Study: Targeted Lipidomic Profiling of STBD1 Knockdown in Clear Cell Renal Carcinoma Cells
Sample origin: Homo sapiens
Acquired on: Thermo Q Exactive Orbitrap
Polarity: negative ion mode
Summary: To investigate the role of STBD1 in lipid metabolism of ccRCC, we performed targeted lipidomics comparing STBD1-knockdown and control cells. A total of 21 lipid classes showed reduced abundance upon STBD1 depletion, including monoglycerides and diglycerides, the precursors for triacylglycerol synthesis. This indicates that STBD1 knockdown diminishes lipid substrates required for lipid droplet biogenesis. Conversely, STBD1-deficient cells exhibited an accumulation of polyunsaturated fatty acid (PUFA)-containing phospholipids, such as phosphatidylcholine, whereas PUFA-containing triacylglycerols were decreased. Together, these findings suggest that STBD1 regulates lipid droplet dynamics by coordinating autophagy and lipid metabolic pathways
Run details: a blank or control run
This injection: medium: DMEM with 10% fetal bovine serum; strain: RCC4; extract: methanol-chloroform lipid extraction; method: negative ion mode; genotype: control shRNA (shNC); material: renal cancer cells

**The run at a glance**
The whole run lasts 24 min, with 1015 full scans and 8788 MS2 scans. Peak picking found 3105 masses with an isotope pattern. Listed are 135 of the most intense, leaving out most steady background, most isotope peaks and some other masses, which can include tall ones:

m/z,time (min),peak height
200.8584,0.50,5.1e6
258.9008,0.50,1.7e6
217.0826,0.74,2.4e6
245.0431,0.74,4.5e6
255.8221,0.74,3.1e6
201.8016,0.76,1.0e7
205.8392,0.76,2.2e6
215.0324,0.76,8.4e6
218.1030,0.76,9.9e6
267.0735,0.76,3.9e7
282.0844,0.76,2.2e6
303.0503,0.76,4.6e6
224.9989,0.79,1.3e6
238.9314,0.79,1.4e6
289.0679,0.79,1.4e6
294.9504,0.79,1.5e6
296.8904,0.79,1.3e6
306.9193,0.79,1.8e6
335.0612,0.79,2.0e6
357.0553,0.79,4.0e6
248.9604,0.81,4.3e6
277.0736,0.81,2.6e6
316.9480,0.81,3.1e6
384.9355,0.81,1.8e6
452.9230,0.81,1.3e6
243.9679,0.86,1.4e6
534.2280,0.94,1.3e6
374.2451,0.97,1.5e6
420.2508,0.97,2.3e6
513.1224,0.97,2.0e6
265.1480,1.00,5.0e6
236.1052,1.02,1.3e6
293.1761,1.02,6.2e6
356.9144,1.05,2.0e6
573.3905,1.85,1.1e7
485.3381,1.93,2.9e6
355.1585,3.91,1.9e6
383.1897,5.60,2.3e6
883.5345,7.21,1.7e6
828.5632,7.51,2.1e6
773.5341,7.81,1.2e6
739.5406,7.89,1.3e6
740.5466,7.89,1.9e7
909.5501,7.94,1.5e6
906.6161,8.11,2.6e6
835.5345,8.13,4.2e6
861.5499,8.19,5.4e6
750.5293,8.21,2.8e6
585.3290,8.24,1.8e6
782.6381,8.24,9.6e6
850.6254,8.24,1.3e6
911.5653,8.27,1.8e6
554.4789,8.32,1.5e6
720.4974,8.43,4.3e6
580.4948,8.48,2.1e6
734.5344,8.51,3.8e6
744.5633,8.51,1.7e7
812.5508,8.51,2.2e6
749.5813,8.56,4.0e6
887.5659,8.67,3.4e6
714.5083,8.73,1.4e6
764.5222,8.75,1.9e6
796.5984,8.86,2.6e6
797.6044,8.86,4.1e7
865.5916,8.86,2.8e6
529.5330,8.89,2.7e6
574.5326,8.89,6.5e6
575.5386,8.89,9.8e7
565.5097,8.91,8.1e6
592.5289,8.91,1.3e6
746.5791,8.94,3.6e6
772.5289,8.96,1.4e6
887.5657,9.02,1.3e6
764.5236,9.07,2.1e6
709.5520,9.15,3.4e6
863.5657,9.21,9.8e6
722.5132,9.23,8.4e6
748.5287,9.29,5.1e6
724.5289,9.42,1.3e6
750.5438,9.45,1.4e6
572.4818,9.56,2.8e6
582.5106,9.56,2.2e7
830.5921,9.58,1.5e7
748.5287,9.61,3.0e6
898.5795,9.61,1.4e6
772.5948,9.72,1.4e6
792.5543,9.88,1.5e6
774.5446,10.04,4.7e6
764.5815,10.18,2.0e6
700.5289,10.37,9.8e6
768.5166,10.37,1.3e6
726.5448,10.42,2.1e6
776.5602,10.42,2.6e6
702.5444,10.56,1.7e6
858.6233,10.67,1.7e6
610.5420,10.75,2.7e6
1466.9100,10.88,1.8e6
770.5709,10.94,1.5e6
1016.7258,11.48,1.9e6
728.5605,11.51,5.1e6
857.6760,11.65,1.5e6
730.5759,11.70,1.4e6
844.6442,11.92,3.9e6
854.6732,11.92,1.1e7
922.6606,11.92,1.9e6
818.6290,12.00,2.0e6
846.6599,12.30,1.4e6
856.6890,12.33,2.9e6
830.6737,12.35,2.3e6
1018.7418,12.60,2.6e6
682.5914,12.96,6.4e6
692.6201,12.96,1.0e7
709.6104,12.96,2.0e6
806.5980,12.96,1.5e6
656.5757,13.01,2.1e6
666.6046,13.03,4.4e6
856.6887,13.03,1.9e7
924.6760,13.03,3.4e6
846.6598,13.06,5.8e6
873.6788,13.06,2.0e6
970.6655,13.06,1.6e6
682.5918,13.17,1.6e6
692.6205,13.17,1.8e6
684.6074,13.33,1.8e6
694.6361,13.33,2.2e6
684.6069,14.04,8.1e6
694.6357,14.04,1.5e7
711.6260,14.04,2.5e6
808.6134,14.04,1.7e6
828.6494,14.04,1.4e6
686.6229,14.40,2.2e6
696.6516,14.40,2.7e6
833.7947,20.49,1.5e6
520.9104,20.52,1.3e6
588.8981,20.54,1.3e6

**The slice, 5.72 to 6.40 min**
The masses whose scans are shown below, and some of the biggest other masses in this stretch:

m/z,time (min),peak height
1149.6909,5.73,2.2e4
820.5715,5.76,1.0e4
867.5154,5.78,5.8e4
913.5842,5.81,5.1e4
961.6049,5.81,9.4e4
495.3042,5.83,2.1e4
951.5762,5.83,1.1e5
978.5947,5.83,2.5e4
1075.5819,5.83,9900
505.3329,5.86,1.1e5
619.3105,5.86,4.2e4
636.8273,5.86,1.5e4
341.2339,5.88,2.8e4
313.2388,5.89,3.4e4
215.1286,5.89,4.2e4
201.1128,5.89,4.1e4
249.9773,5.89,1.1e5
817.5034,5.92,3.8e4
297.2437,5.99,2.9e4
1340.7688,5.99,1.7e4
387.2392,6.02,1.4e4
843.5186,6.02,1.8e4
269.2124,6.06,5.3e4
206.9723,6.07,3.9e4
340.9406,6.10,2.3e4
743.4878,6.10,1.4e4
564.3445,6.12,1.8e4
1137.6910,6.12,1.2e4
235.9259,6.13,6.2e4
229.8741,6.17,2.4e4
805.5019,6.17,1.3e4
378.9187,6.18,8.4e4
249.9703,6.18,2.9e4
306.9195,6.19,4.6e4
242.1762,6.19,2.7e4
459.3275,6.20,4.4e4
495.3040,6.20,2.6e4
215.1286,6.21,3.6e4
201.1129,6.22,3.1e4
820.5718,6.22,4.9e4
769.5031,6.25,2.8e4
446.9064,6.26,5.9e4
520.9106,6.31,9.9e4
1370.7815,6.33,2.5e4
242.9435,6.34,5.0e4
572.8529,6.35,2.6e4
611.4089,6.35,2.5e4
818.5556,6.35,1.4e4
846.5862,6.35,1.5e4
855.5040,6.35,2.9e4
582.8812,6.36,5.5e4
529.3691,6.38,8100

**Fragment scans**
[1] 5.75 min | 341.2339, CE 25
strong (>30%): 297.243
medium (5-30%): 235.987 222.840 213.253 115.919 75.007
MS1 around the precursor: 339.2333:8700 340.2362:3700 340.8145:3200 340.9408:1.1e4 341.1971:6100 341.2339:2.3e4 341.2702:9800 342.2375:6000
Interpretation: Best ion formula, uncertain: C19H33O5-. Estimated probability 0.58. The spectrum may be mixed.
Fragment ions:
- 297.243: C18H33O3- loss of CO2

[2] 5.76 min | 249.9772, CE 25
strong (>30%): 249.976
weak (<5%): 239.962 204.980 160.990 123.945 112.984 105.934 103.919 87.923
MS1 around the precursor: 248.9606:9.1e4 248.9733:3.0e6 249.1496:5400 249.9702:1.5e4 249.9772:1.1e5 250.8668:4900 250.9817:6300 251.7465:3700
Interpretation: Reads as inorganic or metal-containing ion. Estimated probability 0.80.

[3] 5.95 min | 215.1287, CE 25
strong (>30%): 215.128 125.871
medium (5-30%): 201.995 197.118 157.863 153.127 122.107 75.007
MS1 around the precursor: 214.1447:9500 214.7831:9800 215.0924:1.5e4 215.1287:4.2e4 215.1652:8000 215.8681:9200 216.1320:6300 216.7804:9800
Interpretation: The ion is C11H19O4-. A better scan would help confirm this.

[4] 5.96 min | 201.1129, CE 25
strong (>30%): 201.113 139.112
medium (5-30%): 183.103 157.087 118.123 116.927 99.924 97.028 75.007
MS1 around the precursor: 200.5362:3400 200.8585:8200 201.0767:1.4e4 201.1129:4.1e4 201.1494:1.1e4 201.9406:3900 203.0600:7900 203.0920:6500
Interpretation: Likely formula C10H18O4 ([M-H]-, ion C10H17O4-). A better scan would help confirm this. Estimated probability 0.72.
Fragment ions:
- 139.112: C9H15O- loss of CH2O3
- 157.087: C8H13O3- loss of C2H4O
- 183.103: C10H15O3- loss of H2O
- 201.113: precursor

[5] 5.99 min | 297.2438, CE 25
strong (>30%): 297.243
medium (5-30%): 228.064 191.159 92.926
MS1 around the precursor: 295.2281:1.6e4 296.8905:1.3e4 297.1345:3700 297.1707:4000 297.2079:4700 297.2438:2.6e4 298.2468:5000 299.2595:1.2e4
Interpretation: Best ion formula, uncertain: C18H33O3-.

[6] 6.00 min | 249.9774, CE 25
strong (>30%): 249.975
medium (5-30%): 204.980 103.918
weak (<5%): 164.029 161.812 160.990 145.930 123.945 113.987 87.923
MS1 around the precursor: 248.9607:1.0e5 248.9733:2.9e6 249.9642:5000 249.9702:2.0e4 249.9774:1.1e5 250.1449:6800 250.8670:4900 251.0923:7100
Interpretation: Reads as inorganic or metal-containing ion. Estimated probability 0.80.

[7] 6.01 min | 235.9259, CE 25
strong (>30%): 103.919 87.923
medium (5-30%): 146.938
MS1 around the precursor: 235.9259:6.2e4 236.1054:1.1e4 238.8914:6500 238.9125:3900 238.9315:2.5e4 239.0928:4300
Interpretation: Reads as inorganic or metal-containing ion. Estimated probability 0.80.

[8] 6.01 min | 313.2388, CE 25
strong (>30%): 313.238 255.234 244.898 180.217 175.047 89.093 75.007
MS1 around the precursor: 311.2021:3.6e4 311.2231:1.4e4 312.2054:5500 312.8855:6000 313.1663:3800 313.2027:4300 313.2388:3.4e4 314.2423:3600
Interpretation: Best ion formula, uncertain: C18H33O4-. A better scan would help confirm this. Much of the strong signal is not assigned to this ion.

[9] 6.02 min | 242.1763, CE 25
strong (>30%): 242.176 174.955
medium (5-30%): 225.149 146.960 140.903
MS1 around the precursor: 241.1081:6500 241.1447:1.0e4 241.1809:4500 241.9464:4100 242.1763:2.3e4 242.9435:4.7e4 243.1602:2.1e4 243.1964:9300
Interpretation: Best ion formula, uncertain: C13H24NO3-. The call may need more than this one scan. Much of the strong signal is not assigned to this ion.

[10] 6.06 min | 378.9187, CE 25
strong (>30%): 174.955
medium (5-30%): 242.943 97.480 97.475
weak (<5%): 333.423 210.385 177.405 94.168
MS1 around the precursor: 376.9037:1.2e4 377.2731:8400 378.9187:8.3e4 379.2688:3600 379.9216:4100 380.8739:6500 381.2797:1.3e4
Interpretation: Reads as inorganic or metal-containing ion. Estimated probability 0.80.

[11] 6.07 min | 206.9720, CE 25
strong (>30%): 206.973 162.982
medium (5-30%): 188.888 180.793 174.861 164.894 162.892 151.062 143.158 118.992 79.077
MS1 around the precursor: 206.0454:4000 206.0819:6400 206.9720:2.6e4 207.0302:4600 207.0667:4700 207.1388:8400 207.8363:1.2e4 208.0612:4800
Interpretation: Reads as inorganic or metal-containing ion. Estimated probability 0.80.

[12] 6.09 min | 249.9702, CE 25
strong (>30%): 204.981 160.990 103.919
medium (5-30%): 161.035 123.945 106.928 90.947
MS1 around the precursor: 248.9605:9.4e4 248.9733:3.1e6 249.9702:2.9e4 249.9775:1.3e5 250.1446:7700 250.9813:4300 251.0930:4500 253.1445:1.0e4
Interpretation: Reads as inorganic or metal-containing ion. Estimated probability 0.80. The spectrum may be mixed.

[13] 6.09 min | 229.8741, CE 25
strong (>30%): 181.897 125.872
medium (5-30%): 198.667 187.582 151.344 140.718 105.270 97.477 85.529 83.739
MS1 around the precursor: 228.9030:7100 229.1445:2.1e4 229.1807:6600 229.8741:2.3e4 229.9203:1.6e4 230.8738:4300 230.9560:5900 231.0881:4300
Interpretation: Reads as inorganic or metal-containing ion. A better scan would help confirm this. Estimated probability 0.78.

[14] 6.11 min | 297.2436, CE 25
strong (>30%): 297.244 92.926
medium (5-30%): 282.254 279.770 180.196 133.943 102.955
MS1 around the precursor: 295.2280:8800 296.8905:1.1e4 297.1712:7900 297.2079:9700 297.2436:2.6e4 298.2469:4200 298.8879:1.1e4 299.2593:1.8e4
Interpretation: Best ion formula, uncertain: C18H33O3-. The spectrum may be mixed.

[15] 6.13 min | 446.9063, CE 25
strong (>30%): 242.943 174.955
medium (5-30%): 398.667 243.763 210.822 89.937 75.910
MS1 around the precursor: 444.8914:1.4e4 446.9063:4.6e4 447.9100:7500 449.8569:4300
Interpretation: Reads as inorganic or metal-containing ion. Estimated probability 0.65.

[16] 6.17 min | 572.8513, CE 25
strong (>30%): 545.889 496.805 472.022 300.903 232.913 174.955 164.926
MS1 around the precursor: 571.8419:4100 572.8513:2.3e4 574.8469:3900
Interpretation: Reads as inorganic or metal-containing ion. Estimated probability 0.65.

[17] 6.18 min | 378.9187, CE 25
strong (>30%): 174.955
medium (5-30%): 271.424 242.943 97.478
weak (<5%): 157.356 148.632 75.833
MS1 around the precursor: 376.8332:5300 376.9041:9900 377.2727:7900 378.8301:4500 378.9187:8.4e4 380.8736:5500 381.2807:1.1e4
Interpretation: Reads as inorganic or metal-containing ion. Estimated probability 0.80.

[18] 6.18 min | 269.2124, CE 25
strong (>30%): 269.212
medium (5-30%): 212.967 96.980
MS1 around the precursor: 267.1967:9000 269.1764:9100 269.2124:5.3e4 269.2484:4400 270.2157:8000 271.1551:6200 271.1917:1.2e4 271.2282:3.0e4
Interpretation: The ion is C16H29O3-. A better scan would help confirm this.

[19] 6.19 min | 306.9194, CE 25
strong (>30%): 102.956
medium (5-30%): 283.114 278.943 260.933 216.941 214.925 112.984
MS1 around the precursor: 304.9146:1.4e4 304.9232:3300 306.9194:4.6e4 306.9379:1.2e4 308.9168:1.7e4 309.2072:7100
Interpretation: Reads as inorganic or metal-containing ion. Estimated probability 0.80.

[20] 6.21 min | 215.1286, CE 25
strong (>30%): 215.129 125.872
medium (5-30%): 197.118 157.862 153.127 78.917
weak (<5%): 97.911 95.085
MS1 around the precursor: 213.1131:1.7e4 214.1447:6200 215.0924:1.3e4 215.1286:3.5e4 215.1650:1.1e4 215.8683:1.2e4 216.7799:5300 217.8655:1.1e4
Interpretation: The ion is C11H19O4-. A better scan would help confirm this.

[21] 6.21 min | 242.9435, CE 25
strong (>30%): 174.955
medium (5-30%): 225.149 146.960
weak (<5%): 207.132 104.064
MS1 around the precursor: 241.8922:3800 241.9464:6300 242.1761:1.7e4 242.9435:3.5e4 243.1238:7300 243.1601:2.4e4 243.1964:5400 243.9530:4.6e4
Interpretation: Reads as inorganic or metal-containing ion. A better scan would help confirm this. Estimated probability 0.78. The spectrum may be mixed.

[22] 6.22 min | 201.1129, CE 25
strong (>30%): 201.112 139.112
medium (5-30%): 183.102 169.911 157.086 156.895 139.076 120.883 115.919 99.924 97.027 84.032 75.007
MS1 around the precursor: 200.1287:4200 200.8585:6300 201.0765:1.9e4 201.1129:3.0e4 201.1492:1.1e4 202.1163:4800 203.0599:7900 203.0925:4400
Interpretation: The ion is C10H17O4-. A better scan would help confirm this. The spectrum may be mixed.

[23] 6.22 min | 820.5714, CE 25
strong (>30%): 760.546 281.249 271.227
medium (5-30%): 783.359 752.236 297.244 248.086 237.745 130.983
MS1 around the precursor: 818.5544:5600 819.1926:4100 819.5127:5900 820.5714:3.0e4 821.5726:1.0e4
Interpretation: Best ion formula, uncertain: C43H83NO11P-. A better scan would help confirm this.

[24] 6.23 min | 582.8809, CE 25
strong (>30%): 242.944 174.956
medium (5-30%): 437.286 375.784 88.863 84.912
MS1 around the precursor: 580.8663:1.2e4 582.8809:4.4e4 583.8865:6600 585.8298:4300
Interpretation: Reads as inorganic or metal-containing ion. Estimated probability 0.65.

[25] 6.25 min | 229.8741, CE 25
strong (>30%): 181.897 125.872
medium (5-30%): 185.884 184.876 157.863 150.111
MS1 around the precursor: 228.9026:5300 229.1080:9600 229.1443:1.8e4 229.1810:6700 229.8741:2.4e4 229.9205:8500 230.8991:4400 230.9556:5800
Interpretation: Reads as inorganic or metal-containing ion. Estimated probability 0.80.

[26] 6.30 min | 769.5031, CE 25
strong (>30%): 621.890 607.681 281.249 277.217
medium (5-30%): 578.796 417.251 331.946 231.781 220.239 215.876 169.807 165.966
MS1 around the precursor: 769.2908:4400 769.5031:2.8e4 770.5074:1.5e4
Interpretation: Likely formula C42H75O10P ([M-H]-, ion C42H74O10P-).

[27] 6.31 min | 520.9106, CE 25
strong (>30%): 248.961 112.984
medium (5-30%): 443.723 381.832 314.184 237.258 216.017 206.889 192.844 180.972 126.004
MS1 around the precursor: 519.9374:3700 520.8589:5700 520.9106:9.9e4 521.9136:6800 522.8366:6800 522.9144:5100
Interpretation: Reads as inorganic or metal-containing ion. Estimated probability 0.80.

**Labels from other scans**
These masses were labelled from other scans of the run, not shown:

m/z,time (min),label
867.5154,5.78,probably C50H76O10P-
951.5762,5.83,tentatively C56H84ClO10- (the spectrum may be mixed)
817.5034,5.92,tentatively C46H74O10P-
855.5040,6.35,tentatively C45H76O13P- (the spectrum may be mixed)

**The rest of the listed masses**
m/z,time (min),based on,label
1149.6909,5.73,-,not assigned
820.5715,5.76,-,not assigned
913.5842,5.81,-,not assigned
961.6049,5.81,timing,probably [M+HCOO]- of the molecule that gives 951.5762 (tentatively C56H84O10)
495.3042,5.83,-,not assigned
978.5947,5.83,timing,probably [M+NO3]- of the molecule that gives 951.5762 (tentatively C56H84O10)
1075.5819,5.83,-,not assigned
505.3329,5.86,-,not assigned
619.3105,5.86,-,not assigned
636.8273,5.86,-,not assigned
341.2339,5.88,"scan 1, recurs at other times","tentatively C19H33O5- (the spectrum may be mixed) (perhaps background, or a peak's tail)"
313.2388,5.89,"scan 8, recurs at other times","tentatively C18H33O4- (the spectrum may be mixed) (perhaps background, or a peak's tail)"
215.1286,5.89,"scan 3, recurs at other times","probably C11H19O4- (perhaps background, or a peak's tail)"
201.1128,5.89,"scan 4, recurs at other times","probably C10H18O4 [M-H]- (perhaps background, or a peak's tail)"
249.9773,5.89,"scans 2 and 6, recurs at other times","probably an inorganic or metal-containing ion (perhaps background, or a peak's tail)"
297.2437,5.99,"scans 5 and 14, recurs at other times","tentatively C18H33O3- (perhaps background, or a peak's tail)"
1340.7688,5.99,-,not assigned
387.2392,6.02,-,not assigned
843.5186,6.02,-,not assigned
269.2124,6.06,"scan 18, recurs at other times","probably C16H29O3- (perhaps background, or a peak's tail)"
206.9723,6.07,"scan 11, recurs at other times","probably an inorganic or metal-containing ion (perhaps background, or a peak's tail)"
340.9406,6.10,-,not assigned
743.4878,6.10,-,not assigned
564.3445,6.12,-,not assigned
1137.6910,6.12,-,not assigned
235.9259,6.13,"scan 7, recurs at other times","probably an inorganic or metal-containing ion (perhaps background, or a peak's tail)"
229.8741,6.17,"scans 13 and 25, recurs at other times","probably an inorganic or metal-containing ion (perhaps background, or a peak's tail)"
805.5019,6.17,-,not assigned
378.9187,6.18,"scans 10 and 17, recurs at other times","probably an inorganic or metal-containing ion (perhaps background, or a peak's tail)"
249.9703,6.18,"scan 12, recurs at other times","probably an inorganic or metal-containing ion (perhaps background, or a peak's tail)"
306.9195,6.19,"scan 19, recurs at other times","probably an inorganic or metal-containing ion (perhaps background, or a peak's tail)"
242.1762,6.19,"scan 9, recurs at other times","tentatively C13H24NO3- (the spectrum may be mixed) (perhaps background, or a peak's tail)"
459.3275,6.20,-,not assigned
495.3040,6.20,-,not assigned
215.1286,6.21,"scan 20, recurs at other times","probably C11H19O4- (perhaps background, or a peak's tail)"
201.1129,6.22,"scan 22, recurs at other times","probably C10H17O4- (the spectrum may be mixed) (perhaps background, or a peak's tail)"
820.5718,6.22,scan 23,tentatively C43H83NO11P-
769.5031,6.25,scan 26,probably C42H75O10P [M-H]-
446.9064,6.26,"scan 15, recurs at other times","probably an inorganic or metal-containing ion (perhaps background, or a peak's tail)"
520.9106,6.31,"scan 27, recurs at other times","probably an inorganic or metal-containing ion (perhaps background, or a peak's tail)"
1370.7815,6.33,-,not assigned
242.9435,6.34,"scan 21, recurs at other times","probably an inorganic or metal-containing ion (perhaps background, or a peak's tail)"
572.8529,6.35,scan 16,probably an inorganic or metal-containing ion
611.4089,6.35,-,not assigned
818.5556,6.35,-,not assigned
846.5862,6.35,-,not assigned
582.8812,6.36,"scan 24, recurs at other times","probably an inorganic or metal-containing ion (perhaps background, or a peak's tail)"
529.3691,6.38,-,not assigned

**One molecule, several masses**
- At 5.83 min, 3 masses probably come from one molecule, C56H84O10: 951.5762 [M+Cl]-, 961.6049 [M+HCOO]- and 978.5947 [M+NO3]-.